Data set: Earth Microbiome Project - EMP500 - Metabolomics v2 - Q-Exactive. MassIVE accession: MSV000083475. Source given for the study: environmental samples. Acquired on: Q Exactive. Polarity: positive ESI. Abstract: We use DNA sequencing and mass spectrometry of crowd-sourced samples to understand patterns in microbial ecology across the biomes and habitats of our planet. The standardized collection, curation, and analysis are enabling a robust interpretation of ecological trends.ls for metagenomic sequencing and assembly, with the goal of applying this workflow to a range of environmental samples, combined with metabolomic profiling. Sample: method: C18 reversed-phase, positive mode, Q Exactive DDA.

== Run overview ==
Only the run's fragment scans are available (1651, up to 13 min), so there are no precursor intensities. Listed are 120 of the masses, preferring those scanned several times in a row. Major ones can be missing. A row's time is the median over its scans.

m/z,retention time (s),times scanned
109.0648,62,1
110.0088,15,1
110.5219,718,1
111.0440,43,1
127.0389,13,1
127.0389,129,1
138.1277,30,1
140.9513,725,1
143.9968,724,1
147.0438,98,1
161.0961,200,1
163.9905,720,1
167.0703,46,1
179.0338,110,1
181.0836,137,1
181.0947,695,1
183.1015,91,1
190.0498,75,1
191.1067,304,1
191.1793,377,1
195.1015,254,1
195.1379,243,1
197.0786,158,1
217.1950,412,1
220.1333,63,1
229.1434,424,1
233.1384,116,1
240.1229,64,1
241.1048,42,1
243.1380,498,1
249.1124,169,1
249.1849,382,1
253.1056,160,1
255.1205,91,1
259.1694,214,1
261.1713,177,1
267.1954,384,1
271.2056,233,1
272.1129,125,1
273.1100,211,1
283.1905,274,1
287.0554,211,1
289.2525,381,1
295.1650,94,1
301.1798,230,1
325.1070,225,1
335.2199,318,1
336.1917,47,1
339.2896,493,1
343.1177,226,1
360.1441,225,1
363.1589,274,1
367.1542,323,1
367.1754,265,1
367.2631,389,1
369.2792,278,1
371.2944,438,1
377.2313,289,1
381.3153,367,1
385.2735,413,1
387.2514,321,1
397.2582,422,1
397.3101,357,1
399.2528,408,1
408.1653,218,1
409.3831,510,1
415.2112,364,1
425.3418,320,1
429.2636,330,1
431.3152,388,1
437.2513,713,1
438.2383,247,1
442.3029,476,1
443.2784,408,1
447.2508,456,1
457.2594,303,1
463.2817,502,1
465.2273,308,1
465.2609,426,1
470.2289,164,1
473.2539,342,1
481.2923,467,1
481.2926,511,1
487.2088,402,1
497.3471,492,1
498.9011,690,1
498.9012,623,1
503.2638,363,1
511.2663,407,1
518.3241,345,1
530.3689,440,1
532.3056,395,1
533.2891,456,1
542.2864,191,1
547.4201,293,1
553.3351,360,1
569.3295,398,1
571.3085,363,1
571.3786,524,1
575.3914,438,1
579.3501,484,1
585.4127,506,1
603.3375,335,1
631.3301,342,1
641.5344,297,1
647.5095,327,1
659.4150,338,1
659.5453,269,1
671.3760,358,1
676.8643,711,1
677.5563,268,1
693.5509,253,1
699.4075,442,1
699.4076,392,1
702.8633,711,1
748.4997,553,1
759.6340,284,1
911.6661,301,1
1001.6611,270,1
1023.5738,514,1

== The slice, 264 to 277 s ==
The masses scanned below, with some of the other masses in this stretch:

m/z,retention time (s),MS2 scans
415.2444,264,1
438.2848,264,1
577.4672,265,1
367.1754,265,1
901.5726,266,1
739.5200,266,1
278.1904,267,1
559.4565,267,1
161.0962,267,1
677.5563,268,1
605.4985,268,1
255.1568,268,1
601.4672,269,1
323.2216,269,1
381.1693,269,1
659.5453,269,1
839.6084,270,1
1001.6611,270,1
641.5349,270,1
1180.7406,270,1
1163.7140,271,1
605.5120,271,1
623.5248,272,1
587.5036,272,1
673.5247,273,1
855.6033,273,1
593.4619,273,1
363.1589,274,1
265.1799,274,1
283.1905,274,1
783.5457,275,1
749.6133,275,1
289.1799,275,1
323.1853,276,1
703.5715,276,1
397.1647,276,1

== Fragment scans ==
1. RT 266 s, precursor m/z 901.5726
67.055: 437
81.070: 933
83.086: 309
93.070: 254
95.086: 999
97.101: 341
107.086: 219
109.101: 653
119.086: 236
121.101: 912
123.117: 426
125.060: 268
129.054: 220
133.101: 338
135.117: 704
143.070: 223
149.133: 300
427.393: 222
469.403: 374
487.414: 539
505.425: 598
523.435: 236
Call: Small ions: 149.133 C11H17+, 143.070 C7H11O3+, 129.054 C6H9O3+, 125.060 C7H9O2+, 123.117 C9H15+, 119.086 C9H11+, 109.101 C8H13+, 107.086 C8H11+, 97.101 C7H13+, 95.086 C7H11+, 93.070 C7H9+, 83.086 C6H11+, 81.070 C6H9+, 67.055 C5H7+. Formula: undetermined. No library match.

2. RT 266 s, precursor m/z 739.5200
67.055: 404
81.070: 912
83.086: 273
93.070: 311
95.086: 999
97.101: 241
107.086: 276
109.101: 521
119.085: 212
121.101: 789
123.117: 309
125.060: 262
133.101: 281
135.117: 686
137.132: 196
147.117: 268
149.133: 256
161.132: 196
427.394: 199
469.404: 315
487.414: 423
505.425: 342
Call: Small ions: 161.132 C12H17+, 149.133 C11H17+, 147.117 C11H15+, 137.132 C10H17+, 125.060 C7H9O2+, 123.117 C9H15+, 119.085 C9H11+, 109.101 C8H13+, 107.086 C8H11+, 97.101 C7H13+, 95.086 C7H11+, 93.070 C7H9+, 83.086 C6H11+, 81.070 C6H9+, 67.055 C5H7+. Ranked ion formulas (unconfirmed): C42H77O6P2+ 0.19. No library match.

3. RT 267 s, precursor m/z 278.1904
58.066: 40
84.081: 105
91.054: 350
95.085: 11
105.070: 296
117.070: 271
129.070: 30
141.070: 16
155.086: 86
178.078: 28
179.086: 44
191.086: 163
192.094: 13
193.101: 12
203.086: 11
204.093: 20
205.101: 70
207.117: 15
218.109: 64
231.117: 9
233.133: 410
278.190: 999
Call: [M+H]+ of Amitriptyline (C20H23N); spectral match. c12ccccc1CCc1ccccc1C2=CCCN(C)C. (Benzenoids > Dibenzocycloheptenes).
Peak formulas, by exact mass:
58.066: C3H8N+ dimethyliminium
84.081: C5H10N+
91.054: C7H7+ benzyl/tropylium
105.070: C8H9+
117.070: C9H9+
129.070: C10H9+
141.070: C11H9+
155.086: C12H11+
179.086: C14H11+ (C6H13N lost)
191.086: C15H11+ (C5H13N lost)
193.101: C15H13+ (C5H11N lost)
205.101: C16H13+ from *C=C1c2ccccc2CCc2ccccc21
207.117: C16H15+ from *C=C1c2ccccc2CCc2ccccc21
218.109: C17H14+•
233.133: C18H17+ (C2H7N lost)
278.190: precursor

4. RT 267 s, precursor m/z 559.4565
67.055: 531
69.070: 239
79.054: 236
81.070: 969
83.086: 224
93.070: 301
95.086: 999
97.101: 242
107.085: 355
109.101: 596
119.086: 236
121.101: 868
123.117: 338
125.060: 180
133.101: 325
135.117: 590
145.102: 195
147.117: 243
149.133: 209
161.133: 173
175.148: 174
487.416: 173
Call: Best ion formula, uncertain: C32H63O7+. This ion alone may not settle the call. Estimated probability 0.85.
Peak formulas, by exact mass:
67.055: C5H7+
69.070: C5H9+
79.054: C6H7+
81.070: C6H9+
83.086: C6H11+
93.070: C7H9+
95.086: C7H11+
97.101: C7H13+
107.085: C8H11+
109.101: C8H13+
119.086: C9H11+
123.117: C9H15+
125.060: C7H9O2+
147.117: C11H15+
149.133: C11H17+
161.133: C12H17+
175.148: C13H19+
487.416: C32H55O3+

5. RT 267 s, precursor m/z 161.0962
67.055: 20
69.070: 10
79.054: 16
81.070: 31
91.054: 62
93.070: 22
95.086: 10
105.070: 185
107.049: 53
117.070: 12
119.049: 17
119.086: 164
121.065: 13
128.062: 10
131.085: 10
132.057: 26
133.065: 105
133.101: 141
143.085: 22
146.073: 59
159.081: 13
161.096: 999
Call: Ion formula C11H13O+; adduct and structure open. Estimated probability 0.99.
Peak formulas, by exact mass:
67.055: C5H7+ (C6H6O lost)
69.070: C5H9+ (C6H4O lost)
79.054: C6H7+ (C5H6O lost)
81.070: C6H9+ (C5H4O lost)
91.054: C7H7+ (C4H6O lost)
93.070: C7H9+ (C4H4O lost)
95.086: C7H11+ (C4H2O lost)
105.070: C8H9+ (C3H4O lost)
107.049: C7H7O+ (C4H6 lost)
117.070: C9H9+ (C2H4O lost)
119.049: C8H7O+ (C3H6 lost)
119.086: C9H11+ (C2H2O lost)
121.065: C8H9O+ (C3H4 lost)
131.085: C10H11+ (CH2O lost)
132.057: C9H8O+•
133.065: C9H9O+ (C2H4 lost)
143.085: C11H11+ (H2O lost)
146.073: C10H10O+•
161.096: precursor

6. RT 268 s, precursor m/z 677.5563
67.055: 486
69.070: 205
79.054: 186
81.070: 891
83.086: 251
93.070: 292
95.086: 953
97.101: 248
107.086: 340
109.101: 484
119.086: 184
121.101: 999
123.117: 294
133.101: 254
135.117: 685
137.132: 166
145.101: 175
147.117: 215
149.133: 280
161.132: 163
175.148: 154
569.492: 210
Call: Ranked ion formulas (unconfirmed): C38H77O9+ 0.87. If right, neutral C38H76O9, [M+H]+. Under C38H77O9+: assigned ions: 175.148 C13H19+, 161.132 C12H17+, 149.133 C11H17+, 147.117 C11H15+, 137.132 C10H17+, 123.117 C9H15+, 119.086 C9H11+, 109.101 C8H13+, 107.086 C8H11+, 97.101 C7H13+, 95.086 C7H11+, 93.070 C7H9+, 83.086 C6H11+, 81.070 C6H9+, 79.054 C6H7+, 69.070 C5H9+, 67.055 C5H7+. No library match.

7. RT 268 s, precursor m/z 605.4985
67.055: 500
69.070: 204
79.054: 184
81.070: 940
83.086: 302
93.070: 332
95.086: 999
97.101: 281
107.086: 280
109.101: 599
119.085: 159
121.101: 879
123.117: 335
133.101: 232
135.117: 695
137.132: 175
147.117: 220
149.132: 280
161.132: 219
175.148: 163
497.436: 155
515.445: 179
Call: Likely formula C34H68O8 ([M+H]+, ion C34H69O8+). Estimated probability 0.93.
Peak formulas, by exact mass:
67.055: C5H7+
69.070: C5H9+
79.054: C6H7+
81.070: C6H9+
83.086: C6H11+
93.070: C7H9+
95.086: C7H11+
97.101: C7H13+
107.086: C8H11+
109.101: C8H13+
119.085: C9H11+
123.117: C9H15+
137.132: C10H17+
147.117: C11H15+
149.132: C11H17+
161.132: C12H17+
175.148: C13H19+
515.445: C34H59O3+

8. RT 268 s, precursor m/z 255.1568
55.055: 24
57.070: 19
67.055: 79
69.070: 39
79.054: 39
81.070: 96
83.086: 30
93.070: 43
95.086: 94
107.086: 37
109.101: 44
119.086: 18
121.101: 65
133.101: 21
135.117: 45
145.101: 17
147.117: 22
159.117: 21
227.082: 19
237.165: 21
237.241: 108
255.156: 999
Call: Small ions: 83.086 C6H11+, 69.070 C5H9+, 57.070 C4H9+, 55.055 C4H7+. Formula: undetermined. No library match.

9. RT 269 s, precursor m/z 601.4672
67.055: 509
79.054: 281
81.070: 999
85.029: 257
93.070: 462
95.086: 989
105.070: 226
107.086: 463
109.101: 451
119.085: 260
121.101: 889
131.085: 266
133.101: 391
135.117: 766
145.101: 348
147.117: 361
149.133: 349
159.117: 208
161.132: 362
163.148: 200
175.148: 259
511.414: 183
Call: Ranked ion formulas (unconfirmed): C34H65O8+ 0.87. If right, neutral C34H64O8, [M+H]+. Under C34H65O8+: assigned ions: 511.414 C34H55O3+, 175.148 C13H19+, 163.148 C12H19+, 161.132 C12H17+, 149.133 C11H17+, 147.117 C11H15+, 131.085 C10H11+, 119.085 C9H11+, 109.101 C8H13+, 107.086 C8H11+, 105.070 C8H9+, 95.086 C7H11+, 93.070 C7H9+, 85.029 C4H5O2+, 81.070 C6H9+, 79.054 C6H7+, 67.055 C5H7+. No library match.

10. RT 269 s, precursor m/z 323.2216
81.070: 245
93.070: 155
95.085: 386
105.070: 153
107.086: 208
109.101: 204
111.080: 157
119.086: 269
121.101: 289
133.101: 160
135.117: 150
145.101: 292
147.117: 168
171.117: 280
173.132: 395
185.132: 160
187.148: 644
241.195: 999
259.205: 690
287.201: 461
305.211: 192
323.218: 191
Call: Ion formula C19H31O4+; adduct and structure open. Estimated probability 1.00.
Peak formulas, by exact mass:
81.070: C6H9+
93.070: C7H9+
95.085: C7H11+
105.070: C8H9+
107.086: C8H11+
109.101: C8H13+
111.080: C7H11O+
119.086: C9H11+
147.117: C11H15+
171.117: C13H15+
173.132: C13H17+
187.148: C14H19+
241.195: C18H25+
259.205: C18H27O+ (CH2O2 + H2O lost)
287.201: C19H27O2+ (2 H2O lost)
305.211: C19H29O3+ (H2O lost)
323.218: precursor

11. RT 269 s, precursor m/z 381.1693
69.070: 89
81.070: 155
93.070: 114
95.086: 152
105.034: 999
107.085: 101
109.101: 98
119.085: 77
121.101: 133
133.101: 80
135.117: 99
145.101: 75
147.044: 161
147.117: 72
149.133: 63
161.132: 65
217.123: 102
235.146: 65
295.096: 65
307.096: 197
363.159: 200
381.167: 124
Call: Likely formula C23H24O5 ([M+H]+, ion C23H25O5+). Estimated probability 0.80.
Peak formulas, by exact mass:
69.070: C5H9+
81.070: C6H9+
93.070: C7H9+
95.086: C7H11+
105.034: C7H5O+
107.085: C8H11+
109.101: C8H13+
119.085: C9H11+
147.044: C9H7O2+
147.117: C11H15+
149.133: C11H17+
161.132: C12H17+
217.123: C14H17O2+
295.096: C18H15O4+ (C5H10O lost)
307.096: C19H15O4+ (C4H10O lost)
363.159: C23H23O4+ (H2O lost)
381.167: precursor

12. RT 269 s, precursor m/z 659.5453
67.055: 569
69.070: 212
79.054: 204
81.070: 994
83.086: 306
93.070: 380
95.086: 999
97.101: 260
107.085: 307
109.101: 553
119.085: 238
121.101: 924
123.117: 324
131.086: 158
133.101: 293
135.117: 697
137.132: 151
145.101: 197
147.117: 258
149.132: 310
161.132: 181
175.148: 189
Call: Best formula C38H74O8 as [M+H]+; not identified further.
Peak formulas, by exact mass:
67.055: C5H7+
69.070: C5H9+
79.054: C6H7+
81.070: C6H9+
83.086: C6H11+
93.070: C7H9+
95.086: C7H11+
97.101: C7H13+
107.085: C8H11+
109.101: C8H13+
119.085: C9H11+
123.117: C9H15+
131.086: C10H11+
137.132: C10H17+
147.117: C11H15+
149.132: C11H17+
161.132: C12H17+
175.148: C13H19+

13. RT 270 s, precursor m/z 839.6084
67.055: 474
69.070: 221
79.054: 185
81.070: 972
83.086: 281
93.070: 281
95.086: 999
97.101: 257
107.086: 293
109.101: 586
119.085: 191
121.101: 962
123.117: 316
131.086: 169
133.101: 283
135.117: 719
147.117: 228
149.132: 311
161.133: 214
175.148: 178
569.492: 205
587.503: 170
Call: Small ions: 161.133 C12H17+, 149.132 C11H17+, 147.117 C11H15+, 131.086 C10H11+, 123.117 C9H15+, 119.085 C9H11+, 109.101 C8H13+, 107.086 C8H11+, 97.101 C7H13+, 95.086 C7H11+, 93.070 C7H9+, 83.086 C6H11+, 81.070 C6H9+, 79.054 C6H7+, 69.070 C5H9+, 67.055 C5H7+. Formula: undetermined. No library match.

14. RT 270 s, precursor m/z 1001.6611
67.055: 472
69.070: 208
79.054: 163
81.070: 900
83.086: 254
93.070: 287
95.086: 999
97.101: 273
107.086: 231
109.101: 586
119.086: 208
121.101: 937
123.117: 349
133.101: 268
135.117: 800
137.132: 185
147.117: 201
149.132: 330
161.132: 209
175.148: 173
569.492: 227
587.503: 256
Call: Small ions: 161.132 C12H17+, 149.132 C11H17+, 147.117 C11H15+, 137.132 C10H17+, 123.117 C9H15+, 119.086 C9H11+, 109.101 C8H13+, 107.086 C8H11+, 97.101 C7H13+, 95.086 C7H11+, 93.070 C7H9+, 83.086 C6H11+, 81.070 C6H9+, 79.054 C6H7+, 69.070 C5H9+, 67.055 C5H7+. Formula: undetermined. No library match.

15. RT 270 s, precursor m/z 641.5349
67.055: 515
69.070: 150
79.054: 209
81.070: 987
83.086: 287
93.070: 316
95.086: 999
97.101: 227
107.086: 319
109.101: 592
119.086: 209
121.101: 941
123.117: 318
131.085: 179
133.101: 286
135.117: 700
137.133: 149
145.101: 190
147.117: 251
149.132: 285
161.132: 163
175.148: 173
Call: Appears at about the same time as scan 12, and together they fit one molecule, C38H74O8, as [M+H]+ there and [M+H-H2O]+ here. From this scan alone: Ranked ion formulas (unconfirmed): C38H73O7+ 0.90. If right, neutral C38H72O7, [M+H]+. Under C38H73O7+: fragment formulas: 175.148 C13H19+, 161.132 C12H17+, 149.132 C11H17+, 147.117 C11H15+, 137.133 C10H17+, 131.085 C10H11+, 123.117 C9H15+, 119.086 C9H11+, 109.101 C8H13+, 107.086 C8H11+, 97.101 C7H13+, 95.086 C7H11+, 93.070 C7H9+, 83.086 C6H11+, 81.070 C6H9+, 79.054 C6H7+, 69.070 C5H9+, 67.055 C5H7+. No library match.

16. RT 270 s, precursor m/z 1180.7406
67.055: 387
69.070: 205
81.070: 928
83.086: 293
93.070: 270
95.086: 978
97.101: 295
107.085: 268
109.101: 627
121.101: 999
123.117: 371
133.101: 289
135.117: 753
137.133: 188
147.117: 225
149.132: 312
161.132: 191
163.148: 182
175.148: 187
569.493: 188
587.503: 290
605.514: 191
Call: Small ions: 163.148 C12H19+, 161.132 C12H17+, 149.132 C11H17+, 147.117 C11H15+, 137.133 C10H17+, 123.117 C9H15+, 109.101 C8H13+, 107.085 C8H11+, 97.101 C7H13+, 95.086 C7H11+, 93.070 C7H9+, 83.086 C6H11+, 81.070 C6H9+, 69.070 C5H9+, 67.055 C5H7+. Formula: undetermined. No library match.

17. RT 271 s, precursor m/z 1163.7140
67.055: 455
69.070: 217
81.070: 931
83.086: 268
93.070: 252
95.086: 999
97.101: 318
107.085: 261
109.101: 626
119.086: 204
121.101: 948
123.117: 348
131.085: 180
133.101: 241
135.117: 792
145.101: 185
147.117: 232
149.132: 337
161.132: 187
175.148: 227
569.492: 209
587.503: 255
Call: Small ions: 161.132 C12H17+, 149.132 C11H17+, 147.117 C11H15+, 131.085 C10H11+, 123.117 C9H15+, 119.086 C9H11+, 109.101 C8H13+, 107.085 C8H11+, 97.101 C7H13+, 95.086 C7H11+, 93.070 C7H9+, 83.086 C6H11+, 81.070 C6H9+, 69.070 C5H9+, 67.055 C5H7+. Formula: undetermined. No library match.

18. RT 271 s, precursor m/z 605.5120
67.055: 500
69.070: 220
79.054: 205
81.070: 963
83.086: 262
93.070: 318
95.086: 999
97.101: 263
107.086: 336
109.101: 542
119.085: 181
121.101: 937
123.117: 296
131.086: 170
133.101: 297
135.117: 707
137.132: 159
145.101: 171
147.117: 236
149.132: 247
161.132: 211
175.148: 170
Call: Best ion formula, uncertain: C36H70NaO5+.
Peak formulas, by exact mass:
67.055: C5H7+
69.070: C5H9+
79.054: C6H7+
81.070: C6H9+
83.086: C6H11+
93.070: C7H9+
95.086: C7H11+
97.101: C7H13+
107.086: C8H11+
109.101: C8H13+
119.085: C9H11+
123.117: C9H15+
131.086: C10H11+
137.132: C10H17+
147.117: C11H15+
149.132: C11H17+
161.132: C12H17+
175.148: C13H19+

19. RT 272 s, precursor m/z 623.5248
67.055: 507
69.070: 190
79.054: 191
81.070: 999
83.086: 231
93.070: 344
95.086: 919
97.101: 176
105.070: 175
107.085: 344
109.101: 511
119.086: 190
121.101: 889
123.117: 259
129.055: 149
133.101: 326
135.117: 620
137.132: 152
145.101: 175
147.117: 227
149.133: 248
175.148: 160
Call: Appears at about the same time as scan 12, and together they fit one molecule, C38H74O8, as [M+H]+ there and [M+H-2H2O]+ here. Going by this scan only: Best ion formula, uncertain: C36H72NaO6+. This ion alone may not settle the call. Estimated probability 0.70.
Peak formulas, by exact mass:
67.055: C5H7+
69.070: C5H9+
79.054: C6H7+
81.070: C6H9+
83.086: C6H11+
93.070: C7H9+
95.086: C7H11+
97.101: C7H13+
105.070: C8H9+
107.085: C8H11+
109.101: C8H13+
119.086: C9H11+
123.117: C9H15+
129.055: C6H9O3+
137.132: C10H17+
147.117: C11H15+
149.133: C11H17+
175.148: C13H19+

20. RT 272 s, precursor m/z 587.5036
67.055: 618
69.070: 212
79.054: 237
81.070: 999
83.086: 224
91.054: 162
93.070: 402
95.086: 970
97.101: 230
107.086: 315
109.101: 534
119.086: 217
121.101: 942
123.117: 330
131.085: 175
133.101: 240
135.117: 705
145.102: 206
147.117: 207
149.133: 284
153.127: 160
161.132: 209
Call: Ion formula C38H67O4+; adduct and structure open. Estimated probability 0.99. Class: Glycerolipids.
Peak formulas, by exact mass:
67.055: C5H7+
69.070: C5H9+
79.054: C6H7+
81.070: C6H9+
83.086: C6H11+
91.054: C7H7+
93.070: C7H9+
95.086: C7H11+
97.101: C7H13+
107.086: C8H11+
109.101: C8H13+
119.086: C9H11+
123.117: C9H15+
131.085: C10H11+
147.117: C11H15+
149.133: C11H17+
153.127: C10H17O+
161.132: C12H17+

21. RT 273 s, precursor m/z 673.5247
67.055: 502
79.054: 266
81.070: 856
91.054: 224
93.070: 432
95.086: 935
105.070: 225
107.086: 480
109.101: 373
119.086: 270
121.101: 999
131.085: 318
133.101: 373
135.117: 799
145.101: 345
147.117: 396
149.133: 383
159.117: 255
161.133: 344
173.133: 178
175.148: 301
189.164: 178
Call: Ranked ion formulas (unconfirmed): C38H73O9+ 0.85. If right, neutral C38H72O9, [M+H]+. Under C38H73O9+: fragment formulas: 189.164 C14H21+, 175.148 C13H19+, 173.133 C13H17+, 161.133 C12H17+, 149.133 C11H17+, 147.117 C11H15+, 131.085 C10H11+, 119.086 C9H11+, 109.101 C8H13+, 107.086 C8H11+, 105.070 C8H9+, 95.086 C7H11+, 93.070 C7H9+, 91.054 C7H7+, 81.070 C6H9+, 79.054 C6H7+, 67.055 C5H7+. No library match.

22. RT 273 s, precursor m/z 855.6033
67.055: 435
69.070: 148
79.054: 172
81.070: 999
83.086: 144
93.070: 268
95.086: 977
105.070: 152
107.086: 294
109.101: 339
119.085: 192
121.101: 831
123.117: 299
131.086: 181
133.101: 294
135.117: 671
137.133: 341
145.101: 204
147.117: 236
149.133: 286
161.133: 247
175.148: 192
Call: Small ions: 161.133 C12H17+, 149.133 C11H17+, 147.117 C11H15+, 137.133 C10H17+, 131.086 C10H11+, 123.117 C9H15+, 119.085 C9H11+, 109.101 C8H13+, 107.086 C8H11+, 105.070 C8H9+, 95.086 C7H11+, 93.070 C7H9+, 83.086 C6H11+, 81.070 C6H9+, 79.054 C6H7+, 69.070 C5H9+, 67.055 C5H7+. Formula: undetermined. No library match.

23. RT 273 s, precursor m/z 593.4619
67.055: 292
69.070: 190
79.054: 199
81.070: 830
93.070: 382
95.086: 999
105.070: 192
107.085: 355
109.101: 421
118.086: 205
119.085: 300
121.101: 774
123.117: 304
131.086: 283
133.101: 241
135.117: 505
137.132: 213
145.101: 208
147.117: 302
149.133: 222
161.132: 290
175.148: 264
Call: Small ions: 161.132 C12H17+, 149.133 C11H17+, 147.117 C11H15+, 137.132 C10H17+, 131.086 C10H11+, 123.117 C9H15+, 119.085 C9H11+, 118.086 C5H12NO2+, 109.101 C8H13+, 107.085 C8H11+, 105.070 C8H9+, 95.086 C7H11+, 93.070 C7H9+, 81.070 C6H9+, 79.054 C6H7+, 69.070 C5H9+, 67.055 C5H7+. Formula: undetermined. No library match.

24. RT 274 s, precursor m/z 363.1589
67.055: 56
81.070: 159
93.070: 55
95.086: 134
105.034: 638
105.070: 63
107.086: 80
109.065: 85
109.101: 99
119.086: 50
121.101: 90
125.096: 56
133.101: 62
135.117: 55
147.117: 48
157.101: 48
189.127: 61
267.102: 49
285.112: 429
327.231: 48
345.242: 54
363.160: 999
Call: Comes out with scan 11, and together they fit one molecule, C23H24O5, as [M+H]+ there and [M+H-H2O]+ here. The ion is then C23H23O4+.
Peak formulas, by exact mass:
67.055: C5H7+
81.070: C6H9+
93.070: C7H9+
95.086: C7H11+
105.034: C7H5O+
105.070: C8H9+
107.086: C8H11+
109.065: C7H9O+
109.101: C8H13+
119.086: C9H11+
125.096: C8H13O+
147.117: C11H15+
157.101: C12H13+
189.127: C13H17O+
267.102: C17H15O3+ (C6H8O lost)
285.112: C17H17O4+ (C6H6 lost)
363.160: precursor

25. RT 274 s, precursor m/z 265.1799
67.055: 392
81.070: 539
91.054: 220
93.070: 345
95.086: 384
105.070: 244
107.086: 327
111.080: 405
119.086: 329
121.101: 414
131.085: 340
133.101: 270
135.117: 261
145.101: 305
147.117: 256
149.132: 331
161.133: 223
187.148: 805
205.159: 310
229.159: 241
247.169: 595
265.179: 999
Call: Ion formula C16H25O3+; adduct and structure open. Estimated probability 1.00.
Peak formulas, by exact mass:
67.055: C5H7+
81.070: C6H9+
91.054: C7H7+
93.070: C7H9+
95.086: C7H11+
105.070: C8H9+
107.086: C8H11+
111.080: C7H11O+
119.086: C9H11+
131.085: C10H11+
147.117: C11H15+
149.132: C11H17+
161.133: C12H17+
187.148: C14H19+ (C2H6O3 lost)
205.159: C14H21O+ (C2H4O2 lost)
229.159: C16H21O+ (2 H2O lost)
247.169: C16H23O2+ (H2O lost)
265.179: precursor

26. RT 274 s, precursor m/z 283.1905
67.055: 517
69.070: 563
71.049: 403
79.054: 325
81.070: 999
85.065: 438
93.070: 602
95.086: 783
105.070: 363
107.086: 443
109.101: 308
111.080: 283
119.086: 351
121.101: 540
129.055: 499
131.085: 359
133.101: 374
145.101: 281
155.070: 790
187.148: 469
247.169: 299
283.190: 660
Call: Ion formula C16H27O4+; adduct and structure open. Estimated probability 0.99.
Peak formulas, by exact mass:
67.055: C5H7+
69.070: C5H9+
71.049: C4H7O+
79.054: C6H7+
81.070: C6H9+
85.065: C5H9O+
93.070: C7H9+
95.086: C7H11+
105.070: C8H9+
107.086: C8H11+
109.101: C8H13+
111.080: C7H11O+
119.086: C9H11+
129.055: C6H9O3+
131.085: C10H11+
155.070: C8H11O3+
187.148: C14H19+
247.169: C16H23O2+ (2 H2O lost)
283.190: precursor

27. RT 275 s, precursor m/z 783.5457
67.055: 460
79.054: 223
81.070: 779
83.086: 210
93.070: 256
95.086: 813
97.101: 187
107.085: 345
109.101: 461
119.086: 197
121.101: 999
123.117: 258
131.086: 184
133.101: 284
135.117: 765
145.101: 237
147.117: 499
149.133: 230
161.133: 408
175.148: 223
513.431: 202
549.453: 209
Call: Small ions: 161.133 C12H17+, 149.133 C11H17+, 147.117 C11H15+, 131.086 C10H11+, 123.117 C9H15+, 119.086 C9H11+, 109.101 C8H13+, 107.085 C8H11+, 97.101 C7H13+, 95.086 C7H11+, 93.070 C7H9+, 83.086 C6H11+, 81.070 C6H9+, 79.054 C6H7+, 67.055 C5H7+. Formula: undetermined. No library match.

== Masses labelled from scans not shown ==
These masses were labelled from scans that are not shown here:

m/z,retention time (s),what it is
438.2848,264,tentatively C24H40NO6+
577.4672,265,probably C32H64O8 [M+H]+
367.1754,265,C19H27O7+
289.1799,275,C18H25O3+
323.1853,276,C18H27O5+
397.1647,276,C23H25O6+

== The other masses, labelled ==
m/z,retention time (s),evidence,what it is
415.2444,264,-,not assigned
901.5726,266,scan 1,not assigned
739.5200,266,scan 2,not assigned
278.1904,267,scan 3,"putatively Amitriptyline, C20H23N [M+H]+"
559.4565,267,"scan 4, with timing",probably [M+H-H2O]+ of the molecule that gives 577.4672 (C32H64O8)
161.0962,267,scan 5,C11H13O+
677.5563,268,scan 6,not assigned
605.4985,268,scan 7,probably C34H68O8 [M+H]+
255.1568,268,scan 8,not assigned
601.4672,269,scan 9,not assigned
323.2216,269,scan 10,C19H31O4+
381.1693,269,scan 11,probably C23H24O5 [M+H]+
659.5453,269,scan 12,probably C38H74O8 [M+H]+
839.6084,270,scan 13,not assigned
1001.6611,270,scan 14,not assigned
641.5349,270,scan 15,not assigned
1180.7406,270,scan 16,not assigned
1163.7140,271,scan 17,not assigned
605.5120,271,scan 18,tentatively C36H70NaO5+
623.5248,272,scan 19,tentatively C36H72NaO6+
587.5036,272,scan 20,C38H67O4+
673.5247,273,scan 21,not assigned
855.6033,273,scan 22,not assigned
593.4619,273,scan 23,not assigned
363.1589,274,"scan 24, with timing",probably [M+H-H2O]+ of the molecule that gives 381.1693 (C23H24O5)
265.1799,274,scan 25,C16H25O3+
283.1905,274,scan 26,C16H27O4+
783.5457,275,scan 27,not assigned
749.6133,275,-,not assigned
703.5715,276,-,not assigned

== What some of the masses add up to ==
- At 265 s, 2 masses probably come from one molecule, C32H64O8: 577.4672 [M+H]+ and 559.4565 [M+H-H2O]+.
- At 269 s, 2 masses probably come from one molecule, C23H24O5: 381.1693 [M+H]+ and 363.1589 [M+H-H2O]+.